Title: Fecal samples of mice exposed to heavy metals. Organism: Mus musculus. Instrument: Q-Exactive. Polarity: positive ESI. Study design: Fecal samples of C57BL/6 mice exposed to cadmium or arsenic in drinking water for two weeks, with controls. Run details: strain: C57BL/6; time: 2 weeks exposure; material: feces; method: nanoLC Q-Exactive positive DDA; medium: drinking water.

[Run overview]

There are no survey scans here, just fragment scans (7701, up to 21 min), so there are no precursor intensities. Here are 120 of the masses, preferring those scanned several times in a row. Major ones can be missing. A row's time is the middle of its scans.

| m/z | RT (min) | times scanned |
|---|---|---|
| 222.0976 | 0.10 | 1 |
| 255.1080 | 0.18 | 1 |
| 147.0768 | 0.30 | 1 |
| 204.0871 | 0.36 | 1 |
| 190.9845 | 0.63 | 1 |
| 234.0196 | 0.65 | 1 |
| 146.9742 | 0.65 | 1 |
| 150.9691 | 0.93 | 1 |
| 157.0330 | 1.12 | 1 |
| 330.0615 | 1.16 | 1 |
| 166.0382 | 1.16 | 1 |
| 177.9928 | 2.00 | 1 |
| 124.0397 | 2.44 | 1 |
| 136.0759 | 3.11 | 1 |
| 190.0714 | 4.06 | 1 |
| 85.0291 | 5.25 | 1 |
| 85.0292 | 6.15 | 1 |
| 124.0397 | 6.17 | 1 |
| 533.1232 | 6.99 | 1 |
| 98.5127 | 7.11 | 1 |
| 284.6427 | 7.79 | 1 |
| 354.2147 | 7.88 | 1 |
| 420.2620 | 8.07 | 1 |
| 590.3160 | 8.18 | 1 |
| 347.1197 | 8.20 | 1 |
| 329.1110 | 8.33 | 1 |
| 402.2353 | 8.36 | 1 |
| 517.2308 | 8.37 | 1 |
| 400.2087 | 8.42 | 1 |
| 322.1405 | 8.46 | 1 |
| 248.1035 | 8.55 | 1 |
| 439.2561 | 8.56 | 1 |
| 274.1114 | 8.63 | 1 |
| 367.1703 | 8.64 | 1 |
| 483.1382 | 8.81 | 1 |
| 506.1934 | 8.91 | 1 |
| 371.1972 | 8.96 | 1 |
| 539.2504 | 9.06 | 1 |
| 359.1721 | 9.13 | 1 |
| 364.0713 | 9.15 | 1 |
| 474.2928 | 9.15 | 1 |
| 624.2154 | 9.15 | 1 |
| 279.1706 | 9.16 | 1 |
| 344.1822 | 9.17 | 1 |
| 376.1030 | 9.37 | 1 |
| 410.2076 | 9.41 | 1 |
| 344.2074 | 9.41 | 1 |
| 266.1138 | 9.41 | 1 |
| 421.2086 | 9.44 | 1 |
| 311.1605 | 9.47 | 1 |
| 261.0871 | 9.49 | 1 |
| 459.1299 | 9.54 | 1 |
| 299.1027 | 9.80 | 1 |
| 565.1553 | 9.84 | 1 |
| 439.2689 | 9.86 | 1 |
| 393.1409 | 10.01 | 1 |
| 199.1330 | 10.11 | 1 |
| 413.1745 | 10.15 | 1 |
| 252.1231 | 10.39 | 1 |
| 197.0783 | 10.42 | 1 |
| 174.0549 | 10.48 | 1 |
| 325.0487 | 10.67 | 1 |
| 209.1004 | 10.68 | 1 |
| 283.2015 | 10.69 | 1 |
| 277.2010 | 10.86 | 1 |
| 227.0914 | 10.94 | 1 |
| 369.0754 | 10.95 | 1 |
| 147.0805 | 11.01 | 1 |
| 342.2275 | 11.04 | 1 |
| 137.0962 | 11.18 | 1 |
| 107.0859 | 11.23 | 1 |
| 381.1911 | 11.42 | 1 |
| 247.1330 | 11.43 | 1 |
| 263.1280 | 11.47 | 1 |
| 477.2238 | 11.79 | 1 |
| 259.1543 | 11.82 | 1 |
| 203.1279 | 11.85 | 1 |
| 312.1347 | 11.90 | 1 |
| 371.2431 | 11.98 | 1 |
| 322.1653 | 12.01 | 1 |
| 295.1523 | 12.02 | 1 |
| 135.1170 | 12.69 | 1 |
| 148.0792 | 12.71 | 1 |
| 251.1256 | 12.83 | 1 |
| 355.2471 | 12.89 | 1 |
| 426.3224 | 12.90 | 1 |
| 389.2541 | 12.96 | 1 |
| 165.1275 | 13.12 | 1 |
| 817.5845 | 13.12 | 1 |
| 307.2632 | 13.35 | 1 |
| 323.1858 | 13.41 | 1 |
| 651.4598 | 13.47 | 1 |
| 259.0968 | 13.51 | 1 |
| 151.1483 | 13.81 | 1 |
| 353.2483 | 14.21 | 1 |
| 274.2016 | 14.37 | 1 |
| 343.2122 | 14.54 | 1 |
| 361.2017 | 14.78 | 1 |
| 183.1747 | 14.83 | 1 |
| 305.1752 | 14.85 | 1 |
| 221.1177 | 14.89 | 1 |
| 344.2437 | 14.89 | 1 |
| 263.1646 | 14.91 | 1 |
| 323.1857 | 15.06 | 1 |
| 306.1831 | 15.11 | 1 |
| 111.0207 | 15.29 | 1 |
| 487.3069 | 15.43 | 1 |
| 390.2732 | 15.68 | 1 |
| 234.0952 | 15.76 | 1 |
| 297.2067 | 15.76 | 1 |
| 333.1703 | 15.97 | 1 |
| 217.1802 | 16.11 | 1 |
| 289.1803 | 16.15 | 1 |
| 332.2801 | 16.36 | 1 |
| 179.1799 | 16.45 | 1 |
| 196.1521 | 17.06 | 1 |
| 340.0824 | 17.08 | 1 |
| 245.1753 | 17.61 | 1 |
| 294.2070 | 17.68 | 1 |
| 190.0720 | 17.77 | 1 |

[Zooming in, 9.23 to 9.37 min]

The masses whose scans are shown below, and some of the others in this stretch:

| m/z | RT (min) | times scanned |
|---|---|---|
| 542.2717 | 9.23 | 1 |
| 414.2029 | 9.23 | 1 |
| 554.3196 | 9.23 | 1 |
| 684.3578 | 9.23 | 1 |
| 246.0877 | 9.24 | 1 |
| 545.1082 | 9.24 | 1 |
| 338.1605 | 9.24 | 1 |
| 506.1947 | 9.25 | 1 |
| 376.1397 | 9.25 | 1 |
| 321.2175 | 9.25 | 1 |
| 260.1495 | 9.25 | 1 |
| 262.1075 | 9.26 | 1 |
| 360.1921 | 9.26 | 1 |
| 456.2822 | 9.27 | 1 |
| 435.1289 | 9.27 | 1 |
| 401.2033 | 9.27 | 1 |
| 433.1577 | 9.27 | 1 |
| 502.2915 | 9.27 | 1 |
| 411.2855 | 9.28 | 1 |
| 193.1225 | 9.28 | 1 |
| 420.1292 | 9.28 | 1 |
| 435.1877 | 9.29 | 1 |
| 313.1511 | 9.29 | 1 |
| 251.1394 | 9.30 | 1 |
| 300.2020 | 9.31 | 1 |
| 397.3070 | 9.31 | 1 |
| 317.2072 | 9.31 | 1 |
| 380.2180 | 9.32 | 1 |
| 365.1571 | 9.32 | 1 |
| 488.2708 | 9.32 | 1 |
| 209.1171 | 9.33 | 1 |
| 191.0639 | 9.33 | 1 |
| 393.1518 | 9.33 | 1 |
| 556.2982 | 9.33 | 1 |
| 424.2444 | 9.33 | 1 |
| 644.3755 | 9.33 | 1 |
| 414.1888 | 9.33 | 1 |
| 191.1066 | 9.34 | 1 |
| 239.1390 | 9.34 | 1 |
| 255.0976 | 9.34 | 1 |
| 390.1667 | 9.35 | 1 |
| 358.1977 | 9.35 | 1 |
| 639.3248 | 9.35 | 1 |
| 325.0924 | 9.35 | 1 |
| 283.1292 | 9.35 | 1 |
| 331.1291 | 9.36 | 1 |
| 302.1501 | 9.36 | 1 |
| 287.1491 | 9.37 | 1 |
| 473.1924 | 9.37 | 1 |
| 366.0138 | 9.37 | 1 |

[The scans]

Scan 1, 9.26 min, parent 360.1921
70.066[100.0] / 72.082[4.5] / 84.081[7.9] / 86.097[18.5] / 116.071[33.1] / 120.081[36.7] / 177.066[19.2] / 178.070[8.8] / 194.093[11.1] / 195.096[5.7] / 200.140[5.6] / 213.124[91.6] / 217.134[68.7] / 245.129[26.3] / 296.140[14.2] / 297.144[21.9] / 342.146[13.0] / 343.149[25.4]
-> Tentatively Phe-Pro-Pro, NC(Cc1ccccc1)C(=O)N1CCCC1C(=O)N1CCCC1C(=O)O or a related isomer (C19H25N3O4, [M+H]+). Likely class: Polypeptides.
Candidates for C19H25N3O4 [M+H]+, with the chance of each: 49% Phe-Pro-Pro, NC(Cc1ccccc1)C(=O)N1CCCC1C(=O)N1CCCC1C(=O)O; 8% Pro-Phe-Pro, O=C(NC(Cc1ccccc1)C(=O)N1CCCC1C(=O)O)C1CCCN1; 43% none of these
Assigned peaks: 296.140 C17H18N3O2+; 245.129 C14H17N2O2+; 217.134 C13H17N2O+; 213.124 C10H17N2O3+; 200.140 C9H18N3O2+; 194.093 C9H12N3O2+; 177.066 C9H9N2O2+; 120.081 C8H10N+; 116.071 C5H10NO2+; 86.097 C5H12N+; 84.081 C5H10N+; 72.082 C4H10N+; 70.066 C4H8N+

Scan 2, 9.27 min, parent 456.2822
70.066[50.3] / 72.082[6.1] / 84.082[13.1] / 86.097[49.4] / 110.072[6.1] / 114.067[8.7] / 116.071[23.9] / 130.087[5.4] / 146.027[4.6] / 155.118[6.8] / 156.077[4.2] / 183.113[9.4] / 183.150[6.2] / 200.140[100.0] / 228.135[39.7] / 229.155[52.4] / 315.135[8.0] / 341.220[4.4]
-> Likely formula C21H37N5O6 ([M+H]+, ion C21H38N5O6+). Likely class: Polypeptides.
Assigned peaks: 341.220 C16H29N4O4+; 229.155 C11H21N2O3+; 228.135 C10H18N3O3+; 200.140 C9H18N3O2+; 183.150 C10H19N2O+; 183.113 C9H15N2O2+; 156.077 C6H10N3O2+; 155.118 C8H15N2O+; 130.087 C6H12NO2+; 116.071 C5H10NO2+; 114.067 C4H8N3O+; 110.072 C5H8N3+; 86.097 C5H12N+; 84.082 C5H10N+; 72.082 C4H10N+; 70.066 C4H8N+

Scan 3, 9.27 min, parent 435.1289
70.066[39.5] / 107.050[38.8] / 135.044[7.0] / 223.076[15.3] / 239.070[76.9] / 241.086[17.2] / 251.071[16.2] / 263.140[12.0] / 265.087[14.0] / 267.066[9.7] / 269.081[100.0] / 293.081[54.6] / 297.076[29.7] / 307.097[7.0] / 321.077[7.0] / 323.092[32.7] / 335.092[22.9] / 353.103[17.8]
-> Small ions: 70.066 C4H8N+. Possible markers: 70.066 (proline immonium).

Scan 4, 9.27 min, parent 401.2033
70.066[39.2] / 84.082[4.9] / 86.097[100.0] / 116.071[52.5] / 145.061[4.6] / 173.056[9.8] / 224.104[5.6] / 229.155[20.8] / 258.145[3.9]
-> Likely formula C17H28N4O7 ([M+H]+, ion C17H29N4O7+).
Assigned peaks: 229.155 C11H21N2O3+; 224.104 C10H14N3O3+; 173.056 C6H9N2O4+; 145.061 C5H9N2O3+; 116.071 C5H10NO2+; 86.097 C5H12N+; 84.082 C5H10N+; 70.066 C4H8N+

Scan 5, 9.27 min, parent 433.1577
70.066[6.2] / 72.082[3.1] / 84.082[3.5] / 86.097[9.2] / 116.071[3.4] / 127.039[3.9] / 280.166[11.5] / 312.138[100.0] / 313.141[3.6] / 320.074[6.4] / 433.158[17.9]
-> Small ions: 86.097 C5H12N+, 70.066 C4H8N+.

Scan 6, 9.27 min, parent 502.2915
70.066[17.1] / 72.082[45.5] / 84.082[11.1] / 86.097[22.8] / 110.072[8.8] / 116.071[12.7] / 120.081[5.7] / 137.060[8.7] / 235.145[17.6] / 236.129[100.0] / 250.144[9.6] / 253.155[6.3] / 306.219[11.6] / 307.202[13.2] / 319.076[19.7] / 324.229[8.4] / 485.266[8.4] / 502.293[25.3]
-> Likely formula C27H39N3O6 ([M+H]+, ion C27H40N3O6+). Likely class: Phenols.
Candidates for C27H39N3O6 [M+H]+, with the chance of each: 7% COc1cc(CCC(=O)NCCCCNCCCNC(=O)CCc2ccc(O)c(OC)c2)ccc1O (in silico); 3% COc1cc(CCC(=O)NCCCN(CCCCN)C(=O)CCc2ccc(O)c(OC)c2)ccc1O (in silico); 90% none of these
Assigned peaks: 502.293 precursor; 485.266 C27H37N2O6+ (loss of NH3); 324.229 C17H30N3O3+; 307.202 C17H27N2O3+; 306.219 C17H28N3O2+; 253.155 C13H21N2O3+; 250.144 C14H20NO3+; 236.129 C13H18NO3+; 235.145 C13H19N2O2+; 137.060 C8H9O2+; 120.081 C8H10N+; 116.071 C5H10NO2+; 110.072 C5H8N3+; 86.097 C5H12N+; 84.082 C5H10N+; 72.082 C4H10N+; 70.066 C4H8N+

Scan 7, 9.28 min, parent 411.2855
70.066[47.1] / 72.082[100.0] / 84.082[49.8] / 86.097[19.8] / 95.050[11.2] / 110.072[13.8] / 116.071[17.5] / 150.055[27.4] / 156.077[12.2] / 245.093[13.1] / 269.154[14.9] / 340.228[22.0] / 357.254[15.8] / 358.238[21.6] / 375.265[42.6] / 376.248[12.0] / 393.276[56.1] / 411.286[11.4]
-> The ion is C22H39N2O5+.
Assigned peaks: 411.286 precursor; 393.276 C22H37N2O4+ (loss of H2O); 376.248 C22H34NO4+ (loss of H2O + NH3); 375.265 C22H35N2O3+ (loss of 2 H2O); 358.238 C22H32NO3+ (loss of 2 H2O + NH3); 357.254 C22H33N2O2+ (loss of 3 H2O); 340.228 C22H30NO2+; 150.055 C8H8NO2+; 116.071 C5H10NO2+; 95.050 C6H7O+; 86.097 C5H12N+; 84.082 C5H10N+; 72.082 C4H10N+; 70.066 C4H8N+

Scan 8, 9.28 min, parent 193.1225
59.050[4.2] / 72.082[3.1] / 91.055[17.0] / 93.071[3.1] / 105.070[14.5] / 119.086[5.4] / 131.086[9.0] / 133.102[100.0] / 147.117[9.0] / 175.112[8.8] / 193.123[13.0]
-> [M+H-H2O]+ of C12H18O3, probably Jasmonic acid, CCC=CCC1C(=O)CCC1CC(=O)O.
Candidates for C12H18O3 [M+H-H2O]+, with the chance of each: 74% Jasmonic acid, CCC=CCC1C(=O)CCC1CC(=O)O; 26% none of these
Assigned peaks: 193.123 precursor; 175.112 C12H15O+ (loss of H2O); 147.117 C11H15+ (loss of CH2O2); 133.102 C10H13+ (loss of C2H4O2); 131.086 C10H11+ (loss of C2H6O2); 119.086 C9H11+ (loss of C3H6O2); 105.070 C8H9+ (loss of C4H8O2); 91.055 C7H7+; 59.050 C3H7O+

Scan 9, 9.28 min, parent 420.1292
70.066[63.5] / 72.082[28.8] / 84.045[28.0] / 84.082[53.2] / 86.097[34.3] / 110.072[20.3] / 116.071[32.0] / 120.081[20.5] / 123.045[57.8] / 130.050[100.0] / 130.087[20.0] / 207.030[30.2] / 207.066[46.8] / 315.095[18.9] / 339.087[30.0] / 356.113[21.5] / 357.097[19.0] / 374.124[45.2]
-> Best ion formula, uncertain: C20H22NO9+.
Assigned peaks: 374.124 C19H20NO7+ (loss of CH2O2); 357.097 C19H17O7+ (loss of CH5NO2); 356.113 C19H18NO6+ (loss of CH2O2 + H2O); 339.087 C19H15O6+; 315.095 C13H17NO8+•; 207.066 C11H11O4+; 207.030 C10H7O5+; 130.087 C6H12NO2+; 130.050 C5H8NO3+; 123.045 C7H7O2+; 120.081 C8H10N+; 116.071 C5H10NO2+; 86.097 C5H12N+; 84.082 C5H10N+; 84.045 C4H6NO+; 72.082 C4H10N+; 70.066 C4H8N+

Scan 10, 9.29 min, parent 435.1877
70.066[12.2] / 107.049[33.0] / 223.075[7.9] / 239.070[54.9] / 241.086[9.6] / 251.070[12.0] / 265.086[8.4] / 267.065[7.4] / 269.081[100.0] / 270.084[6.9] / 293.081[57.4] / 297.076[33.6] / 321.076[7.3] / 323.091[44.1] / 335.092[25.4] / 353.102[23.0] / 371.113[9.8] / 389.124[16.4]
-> Likely formula C20H26N4O7 ([M+H]+, ion C20H27N4O7+). A better scan would help confirm this.
Candidates for C20H26N4O7 [M+H]+, with the chance of each: 13% NC(CC(=O)O)C(=O)NCC(=O)NC(Cc1ccccc1)C(=O)N1CCCC1C(=O)O (in silico); 87% none of these
Assigned peaks: 389.124 C18H19N3O7+•; 353.102 C18H15N3O5+•; 335.092 C18H13N3O4+•; 297.076 C17H13O5+; 293.081 C18H13O4+; 265.086 C17H13O3+; 107.049 C7H7O+; 70.066 C4H8N+

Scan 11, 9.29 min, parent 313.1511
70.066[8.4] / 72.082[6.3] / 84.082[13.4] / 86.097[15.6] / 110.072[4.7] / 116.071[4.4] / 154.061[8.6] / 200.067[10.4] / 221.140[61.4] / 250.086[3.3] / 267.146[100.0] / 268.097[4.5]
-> Best ion formula, uncertain: C13H21N4O5+. Likely class: Carboxylic acids and derivatives.
Assigned peaks: 267.146 C12H19N4O3+ (loss of CH2O2); 200.067 C7H10N3O4+; 154.061 C6H8N3O2+; 116.071 C5H10NO2+; 110.072 C5H8N3+; 86.097 C5H12N+; 84.082 C5H10N+; 72.082 C4H10N+; 70.066 C4H8N+

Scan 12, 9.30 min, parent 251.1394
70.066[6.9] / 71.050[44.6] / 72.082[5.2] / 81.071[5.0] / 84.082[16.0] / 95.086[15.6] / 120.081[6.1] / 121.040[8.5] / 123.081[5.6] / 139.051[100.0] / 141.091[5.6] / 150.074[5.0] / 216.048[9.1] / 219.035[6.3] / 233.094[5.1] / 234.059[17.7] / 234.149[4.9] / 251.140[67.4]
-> Likely formula C13H18N2O3 ([M+H]+, ion C13H19N2O3+).
Candidates for C13H18N2O3 [M+H]+, with the chance of each: 10% Heptabarb, CCC1(C2=CCCCCC2)C(=O)NC(=O)NC1=O; 90% none of these
Assigned peaks: 251.140 precursor; 141.091 C8H13O2+; 139.051 C6H7N2O2+; 123.081 C8H11O+; 121.040 C6H5N2O+; 120.081 C8H10N+; 95.086 C7H11+; 84.082 C5H10N+; 81.071 C6H9+; 72.082 C4H10N+; 71.050 C4H7O+; 70.066 C4H8N+

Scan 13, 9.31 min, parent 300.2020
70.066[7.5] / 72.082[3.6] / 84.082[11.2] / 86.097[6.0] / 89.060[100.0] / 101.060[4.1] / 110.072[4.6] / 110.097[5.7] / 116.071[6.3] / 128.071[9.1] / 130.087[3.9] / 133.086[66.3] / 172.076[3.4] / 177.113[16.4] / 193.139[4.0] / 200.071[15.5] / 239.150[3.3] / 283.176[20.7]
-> Best structure, with high confidence: Hexaethylene glycol, OCCOCCOCCOCCOCCOCCO (C12H26O7, [M+NH4]+). Likely class: Organooxygen compounds.
Candidates for C12H26O7 [M+NH4]+, with the chance of each: 93% Hexaethylene glycol, OCCOCCOCCOCCOCCOCCO; 7% none of these
Assigned peaks: 283.176 C12H27O7+ (loss of NH3); 133.086 C6H13O3+ from *CCOCCOCCO; 101.060 C5H9O2+; 89.060 C4H9O2+ from *CCOCCO

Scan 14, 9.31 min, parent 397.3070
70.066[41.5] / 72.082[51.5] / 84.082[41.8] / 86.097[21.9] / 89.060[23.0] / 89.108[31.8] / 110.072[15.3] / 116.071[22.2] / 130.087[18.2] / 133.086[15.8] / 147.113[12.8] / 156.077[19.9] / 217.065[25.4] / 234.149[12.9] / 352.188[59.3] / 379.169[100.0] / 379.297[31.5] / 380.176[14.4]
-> Likely formula C22H40N2O4 ([M+H]+, ion C22H41N2O4+).
Assigned peaks: 379.297 C22H39N2O3+ (loss of H2O); 147.113 C6H15N2O2+; 130.087 C6H12NO2+; 116.071 C5H10NO2+; 89.108 C4H13N2+; 86.097 C5H12N+; 84.082 C5H10N+; 72.082 C4H10N+; 70.066 C4H8N+

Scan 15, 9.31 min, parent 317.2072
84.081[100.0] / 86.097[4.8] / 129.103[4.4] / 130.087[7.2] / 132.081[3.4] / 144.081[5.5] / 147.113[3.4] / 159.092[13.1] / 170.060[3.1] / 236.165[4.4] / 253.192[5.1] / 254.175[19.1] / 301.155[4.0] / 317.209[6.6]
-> Likely formula C15H28N2O5 ([M+H]+, ion C15H29N2O5+). Likely class: Carboxylic acids and derivatives.
Candidates for C15H28N2O5 [M+H]+, with the chance of each: 19% 9-[[(5S)-5-amino-5-carboxypentyl]amino]-9-oxononanoic acid, NC(CCCCNC(=O)CCCCCCCC(=O)O)C(=O)O; 6% 9-[[(1S)-5-amino-1-carboxypentyl]amino]-9-oxononanoic acid, NCCCCC(NC(=O)CCCCCCCC(=O)O)C(=O)O (in silico); 75% none of these
Assigned peaks: 317.209 precursor; 254.175 C14H24NO3+ (loss of CH5NO2); 253.192 C14H25N2O2+ (loss of CH2O2 + H2O); 236.165 C14H22NO2+; 159.092 C10H11N2+; 144.081 C10H10N+; 130.087 C6H12NO2+; 129.103 C6H13N2O+; 86.097 C5H12N+; 84.081 C5H10N+

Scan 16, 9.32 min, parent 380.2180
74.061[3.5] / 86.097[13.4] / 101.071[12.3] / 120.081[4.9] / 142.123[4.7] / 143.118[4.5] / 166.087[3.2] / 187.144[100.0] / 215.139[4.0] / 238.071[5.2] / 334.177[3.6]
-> Likely formula C19H29N3O5 ([M+H]+, ion C19H30N3O5+). Likely class: Polypeptides.
Candidates for C19H29N3O5 [M+H]+, with the chance of each: 44% Thr-Ile-Phe, CCC(C)C(NC(=O)C(N)C(C)O)C(=O)NC(Cc1ccccc1)C(=O)O; 7% Thr-Leu-Phe, CC(C)CC(NC(=O)C(N)C(C)O)C(=O)NC(Cc1ccccc1)C(=O)O; 49% none of these
Assigned peaks: 238.071 C11H12NO5+; 215.139 C10H19N2O3+; 187.144 C9H19N2O2+; 143.118 C7H15N2O+; 142.123 C8H16NO+; 120.081 C8H10N+; 101.071 C4H9N2O+; 86.097 C5H12N+

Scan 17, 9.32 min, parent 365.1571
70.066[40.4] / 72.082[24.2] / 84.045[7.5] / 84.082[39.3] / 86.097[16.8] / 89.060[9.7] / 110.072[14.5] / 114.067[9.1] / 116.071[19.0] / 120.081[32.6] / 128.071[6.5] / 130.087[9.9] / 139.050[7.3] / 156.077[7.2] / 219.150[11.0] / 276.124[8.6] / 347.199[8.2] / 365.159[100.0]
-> Small ions: 156.077 C6H10N3O2+, 139.050 C6H7N2O2+, 120.081 C8H10N+, 116.071 C5H10NO2+, 114.067 C4H8N3O+, 89.060 C4H9O2+, 86.097 C5H12N+, 84.082 C5H10N+, 84.045 C4H6NO+, 72.082 C4H10N+, 70.066 C4H8N+. Possible markers: 120.081 (phenylalanine immonium), 89.060 (polyethylene glycol unit), 86.097 (leucine or isoleucine immonium). Ranked ion formulas (unconfirmed): C15H21N6O5+, score 0.23.

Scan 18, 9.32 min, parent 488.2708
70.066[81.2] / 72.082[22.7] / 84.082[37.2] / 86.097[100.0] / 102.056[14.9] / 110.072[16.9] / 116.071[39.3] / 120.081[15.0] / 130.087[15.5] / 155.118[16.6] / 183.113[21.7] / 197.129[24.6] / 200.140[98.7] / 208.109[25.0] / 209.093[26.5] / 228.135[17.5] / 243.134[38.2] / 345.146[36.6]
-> Likely formula C21H37N5O8 ([M+H]+, ion C21H38N5O8+).
Assigned peaks: 345.146 C18H21N2O5+; 243.134 C11H19N2O4+; 228.135 C10H18N3O3+; 209.093 C10H13N2O3+; 208.109 C10H14N3O2+; 200.140 C9H18N3O2+; 197.129 C10H17N2O2+; 183.113 C9H15N2O2+; 155.118 C8H15N2O+; 130.087 C6H12NO2+; 120.081 C8H10N+; 116.071 C5H10NO2+; 110.072 C5H8N3+; 102.056 C4H8NO2+; 86.097 C5H12N+; 84.082 C5H10N+; 72.082 C4H10N+; 70.066 C4H8N+

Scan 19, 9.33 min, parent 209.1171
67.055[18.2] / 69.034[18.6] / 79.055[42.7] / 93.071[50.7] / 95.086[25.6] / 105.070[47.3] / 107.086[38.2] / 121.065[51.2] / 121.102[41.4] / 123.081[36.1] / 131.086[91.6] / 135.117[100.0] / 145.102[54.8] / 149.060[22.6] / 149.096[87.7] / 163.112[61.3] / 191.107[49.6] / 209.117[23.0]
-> Losses from the precursor: CH2O2 to 163.112, C2H4O2 to 149.096, CH2O2 + H2O to 145.102, C2H2O3 to 135.117. Small ions: 145.102 C11H13+, 135.117 C10H15+, 131.086 C10H11+, 121.102 C9H13+, 107.086 C8H11+, 105.070 C8H9+, 95.086 C7H11+, 93.071 C7H9+, 79.055 C6H7+, 69.034 C4H5O+, 67.055 C5H7+.

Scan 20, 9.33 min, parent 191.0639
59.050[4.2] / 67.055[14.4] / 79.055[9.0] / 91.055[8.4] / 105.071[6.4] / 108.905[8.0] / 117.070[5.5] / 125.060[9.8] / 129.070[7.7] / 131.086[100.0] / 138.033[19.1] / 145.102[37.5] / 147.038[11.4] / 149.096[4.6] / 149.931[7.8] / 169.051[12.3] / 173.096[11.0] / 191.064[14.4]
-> Small ions: 131.086 C10H11+, 129.070 C10H9+, 117.070 C9H9+, 105.071 C8H9+, 91.055 C7H7+, 79.055 C6H7+.

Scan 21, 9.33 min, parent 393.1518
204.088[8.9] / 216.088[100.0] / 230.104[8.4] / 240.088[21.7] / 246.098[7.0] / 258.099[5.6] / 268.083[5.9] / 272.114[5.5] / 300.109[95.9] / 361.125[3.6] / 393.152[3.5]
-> [M+H]+ of C16H20N6O6; best candidate, uncertain: COC(=O)NC(C(=O)OC)C(O)Cc1c(C)nc2n(C)c3nc[nH]c3c(=O)n12. Likely class: Carboxylic acids and derivatives.
Candidates for C16H20N6O6 [M+H]+, with the chance of each: 67% COC(=O)NC(C(=O)OC)C(O)Cc1c(C)nc2n(C)c3nc[nH]c3c(=O)n12; 3% COC(=O)NC(CC(O)c1c(C)nc2n(C)c3nc[nH]c3c(=O)n12)C(=O)OC (in silico); 30% none of these
Assigned peaks: 393.152 precursor; 300.109 C11H16N4O6+•; 240.088 C11H14NO5+; 216.088 C9H14NO5+

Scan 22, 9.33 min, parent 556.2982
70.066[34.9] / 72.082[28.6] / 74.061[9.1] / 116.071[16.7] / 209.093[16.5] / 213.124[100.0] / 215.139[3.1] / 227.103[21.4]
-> The ion is C25H42N5O9+. Likely class: Polypeptides.
Assigned peaks: 227.103 C10H15N2O4+; 213.124 C10H17N2O3+; 209.093 C10H13N2O3+; 116.071 C5H10NO2+; 74.061 C3H8NO+; 72.082 C4H10N+; 70.066 C4H8N+

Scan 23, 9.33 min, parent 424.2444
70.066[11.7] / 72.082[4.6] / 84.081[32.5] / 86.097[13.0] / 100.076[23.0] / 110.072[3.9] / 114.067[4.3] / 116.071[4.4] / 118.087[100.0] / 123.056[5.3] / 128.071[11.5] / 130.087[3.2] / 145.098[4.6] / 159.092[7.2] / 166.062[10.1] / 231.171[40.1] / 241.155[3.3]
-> Likely formula C21H33N3O6 ([M+H]+, ion C21H34N3O6+).
Assigned peaks: 231.171 C11H23N2O3+; 166.062 C7H8N3O2+; 159.092 C10H11N2+; 145.098 C6H13N2O2+; 128.071 C6H10NO2+; 123.056 C6H7N2O+; 118.087 C5H12NO2+; 116.071 C5H10NO2+; 114.067 C4H8N3O+; 100.076 C5H10NO+; 86.097 C5H12N+; 84.081 C5H10N+; 72.082 C4H10N+; 70.066 C4H8N+

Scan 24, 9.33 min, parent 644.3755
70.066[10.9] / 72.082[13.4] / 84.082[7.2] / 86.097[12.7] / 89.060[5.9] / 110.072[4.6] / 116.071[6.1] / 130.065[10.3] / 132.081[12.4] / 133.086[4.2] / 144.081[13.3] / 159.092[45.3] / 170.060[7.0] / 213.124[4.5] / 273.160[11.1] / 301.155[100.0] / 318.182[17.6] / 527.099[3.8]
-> Small ions: 159.092 C10H11N2+, 144.081 C10H10N+, 132.081 C9H10N+, 130.065 C9H8N+, 116.071 C5H10NO2+, 89.060 C4H9O2+, 86.097 C5H12N+, 84.082 C5H10N+, 72.082 C4H10N+, 70.066 C4H8N+. Possible markers: 159.092 (tryptophan immonium).

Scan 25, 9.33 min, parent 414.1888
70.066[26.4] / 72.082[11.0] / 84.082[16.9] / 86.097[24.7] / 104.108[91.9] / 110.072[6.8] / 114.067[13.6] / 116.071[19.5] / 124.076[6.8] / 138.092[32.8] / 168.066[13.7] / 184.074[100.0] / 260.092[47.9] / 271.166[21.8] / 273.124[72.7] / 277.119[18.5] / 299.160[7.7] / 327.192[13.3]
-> A weak lead: LPC 8:1;O2, C16H32NO9P, [M+H]+.
Assigned peaks: 184.074 C5H15NO4P+; 168.066 C8H10NO3+; 138.092 C8H12NO+; 124.076 C7H10NO+; 116.071 C5H10NO2+; 104.108 C5H14NO+; 86.097 C5H12N+; 84.082 C5H10N+; 72.082 C4H10N+; 70.066 C4H8N+

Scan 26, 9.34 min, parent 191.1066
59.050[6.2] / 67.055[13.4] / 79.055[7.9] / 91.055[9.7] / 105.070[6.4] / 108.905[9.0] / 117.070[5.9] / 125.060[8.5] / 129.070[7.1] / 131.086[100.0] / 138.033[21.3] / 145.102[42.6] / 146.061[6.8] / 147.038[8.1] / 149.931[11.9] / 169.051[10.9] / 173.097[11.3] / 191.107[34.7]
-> The ion is C12H15O2+.
Assigned peaks: 191.107 precursor; 173.097 C12H13O+ (loss of H2O); 145.102 C11H13+ (loss of CH2O2); 131.086 C10H11+ (loss of C2H4O2); 129.070 C10H9+ (loss of C2H6O2); 125.060 C7H9O2+ (loss of C5H6); 117.070 C9H9+ (loss of C3H6O2); 105.070 C8H9+ (loss of C4H6O2); 91.055 C7H7+; 79.055 C6H7+; 67.055 C5H7+; 59.050 C3H7O+

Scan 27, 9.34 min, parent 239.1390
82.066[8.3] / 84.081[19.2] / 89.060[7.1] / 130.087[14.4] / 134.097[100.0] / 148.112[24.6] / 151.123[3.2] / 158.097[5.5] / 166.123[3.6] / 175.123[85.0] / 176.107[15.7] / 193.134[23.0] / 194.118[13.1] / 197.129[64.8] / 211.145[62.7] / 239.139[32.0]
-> Best ion formula, uncertain: C12H19N2O3+. Likely class: Carboxylic acids and derivatives.
Candidates for C12H18N2O3 [M+H]+, with the chance of each: 19% 2-amino-6-(2-formyl-5-methylpyrrol-1-yl)hexanoic acid, Cc1ccc(C=O)n1CCCCC(N)C(=O)O (in silico); 81% none of these
Assigned peaks: 239.139 precursor; 211.145 C11H19N2O2+ (loss of CO); 197.129 C10H17N2O2+ (loss of C2H2O); 194.118 C11H16NO2+ (loss of CH3NO); 193.134 C11H17N2O+ (loss of CH2O2); 176.107 C11H14NO+ (loss of CH5NO2); 175.123 C11H15N2+ (loss of CH2O2 + H2O); 158.097 C11H12N+; 148.112 C10H14N+ (loss of C2H5NO3); 134.097 C9H12N+; 130.087 C6H12NO2+; 84.081 C5H10N+; 82.066 C5H8N+

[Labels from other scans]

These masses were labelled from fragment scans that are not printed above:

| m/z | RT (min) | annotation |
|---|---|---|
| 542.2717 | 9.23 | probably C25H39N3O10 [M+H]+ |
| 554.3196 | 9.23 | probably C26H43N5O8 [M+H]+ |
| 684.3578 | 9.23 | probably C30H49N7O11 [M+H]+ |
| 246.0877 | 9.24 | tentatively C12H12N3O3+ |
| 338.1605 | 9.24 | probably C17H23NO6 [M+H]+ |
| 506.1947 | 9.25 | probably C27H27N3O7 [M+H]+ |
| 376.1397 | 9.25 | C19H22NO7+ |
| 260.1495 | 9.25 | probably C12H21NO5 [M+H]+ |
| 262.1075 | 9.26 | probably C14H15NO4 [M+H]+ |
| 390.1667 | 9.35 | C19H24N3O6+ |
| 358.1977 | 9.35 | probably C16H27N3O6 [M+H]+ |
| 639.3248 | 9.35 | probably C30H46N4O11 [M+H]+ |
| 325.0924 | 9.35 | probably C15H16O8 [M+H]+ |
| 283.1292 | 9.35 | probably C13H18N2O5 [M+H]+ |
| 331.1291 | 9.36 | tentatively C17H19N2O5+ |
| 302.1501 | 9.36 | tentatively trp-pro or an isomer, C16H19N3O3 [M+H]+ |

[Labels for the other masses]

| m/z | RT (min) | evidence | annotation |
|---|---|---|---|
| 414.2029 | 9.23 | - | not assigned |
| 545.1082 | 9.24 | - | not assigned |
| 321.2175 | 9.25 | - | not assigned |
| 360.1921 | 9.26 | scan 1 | tentatively Phe-Pro-Pro or an isomer, C19H25N3O4 [M+H]+ |
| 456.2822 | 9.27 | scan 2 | probably C21H37N5O6 [M+H]+ |
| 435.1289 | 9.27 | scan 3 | not assigned |
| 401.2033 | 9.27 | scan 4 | probably C17H28N4O7 [M+H]+ |
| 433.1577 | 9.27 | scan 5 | not assigned |
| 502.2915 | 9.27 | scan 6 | probably C27H39N3O6 [M+H]+ |
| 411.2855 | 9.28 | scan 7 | C22H39N2O5+ |
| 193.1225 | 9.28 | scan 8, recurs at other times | likely Jasmonic acid, C12H18O3 [M+H-H2O]+ (perhaps background, or a peak's tail) |
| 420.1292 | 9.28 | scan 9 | tentatively C20H22NO9+ |
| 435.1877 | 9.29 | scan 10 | probably C20H26N4O7 [M+H]+ |
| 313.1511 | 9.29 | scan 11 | tentatively C13H21N4O5+ |
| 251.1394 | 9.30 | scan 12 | probably C13H18N2O3 [M+H]+ |
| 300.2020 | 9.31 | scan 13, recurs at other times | Hexaethylene glycol, C12H26O7 [M+NH4]+, usually a lab contaminant (perhaps background, or a peak's tail) |
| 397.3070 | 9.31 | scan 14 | probably C22H40N2O4 [M+H]+ |
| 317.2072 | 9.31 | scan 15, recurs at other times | probably C15H28N2O5 [M+H]+ (perhaps background, or a peak's tail) |
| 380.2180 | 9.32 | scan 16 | probably C19H29N3O5 [M+H]+ |
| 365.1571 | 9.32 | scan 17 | not assigned |
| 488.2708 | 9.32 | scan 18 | probably C21H37N5O8 [M+H]+ |
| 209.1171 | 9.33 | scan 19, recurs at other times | not assigned (perhaps background, or a peak's tail) |
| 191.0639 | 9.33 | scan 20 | not assigned |
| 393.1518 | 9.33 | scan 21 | tentatively COC(=O)NC(C(=O)OC)C(O)Cc1c(C)nc2n(C)c3nc[nH]c3c(=O)n12, C16H20N6O6 [M+H]+ |
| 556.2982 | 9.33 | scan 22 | C25H42N5O9+ |
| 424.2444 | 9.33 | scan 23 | probably C21H33N3O6 [M+H]+ |
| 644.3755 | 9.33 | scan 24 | not assigned |
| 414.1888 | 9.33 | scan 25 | tentatively LPC 8:1;O2, C16H32NO9P [M+H]+ |
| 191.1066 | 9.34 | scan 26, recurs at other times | C12H15O2+ (perhaps background, or a peak's tail) |
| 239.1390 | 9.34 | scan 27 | tentatively C12H19N2O3+ |
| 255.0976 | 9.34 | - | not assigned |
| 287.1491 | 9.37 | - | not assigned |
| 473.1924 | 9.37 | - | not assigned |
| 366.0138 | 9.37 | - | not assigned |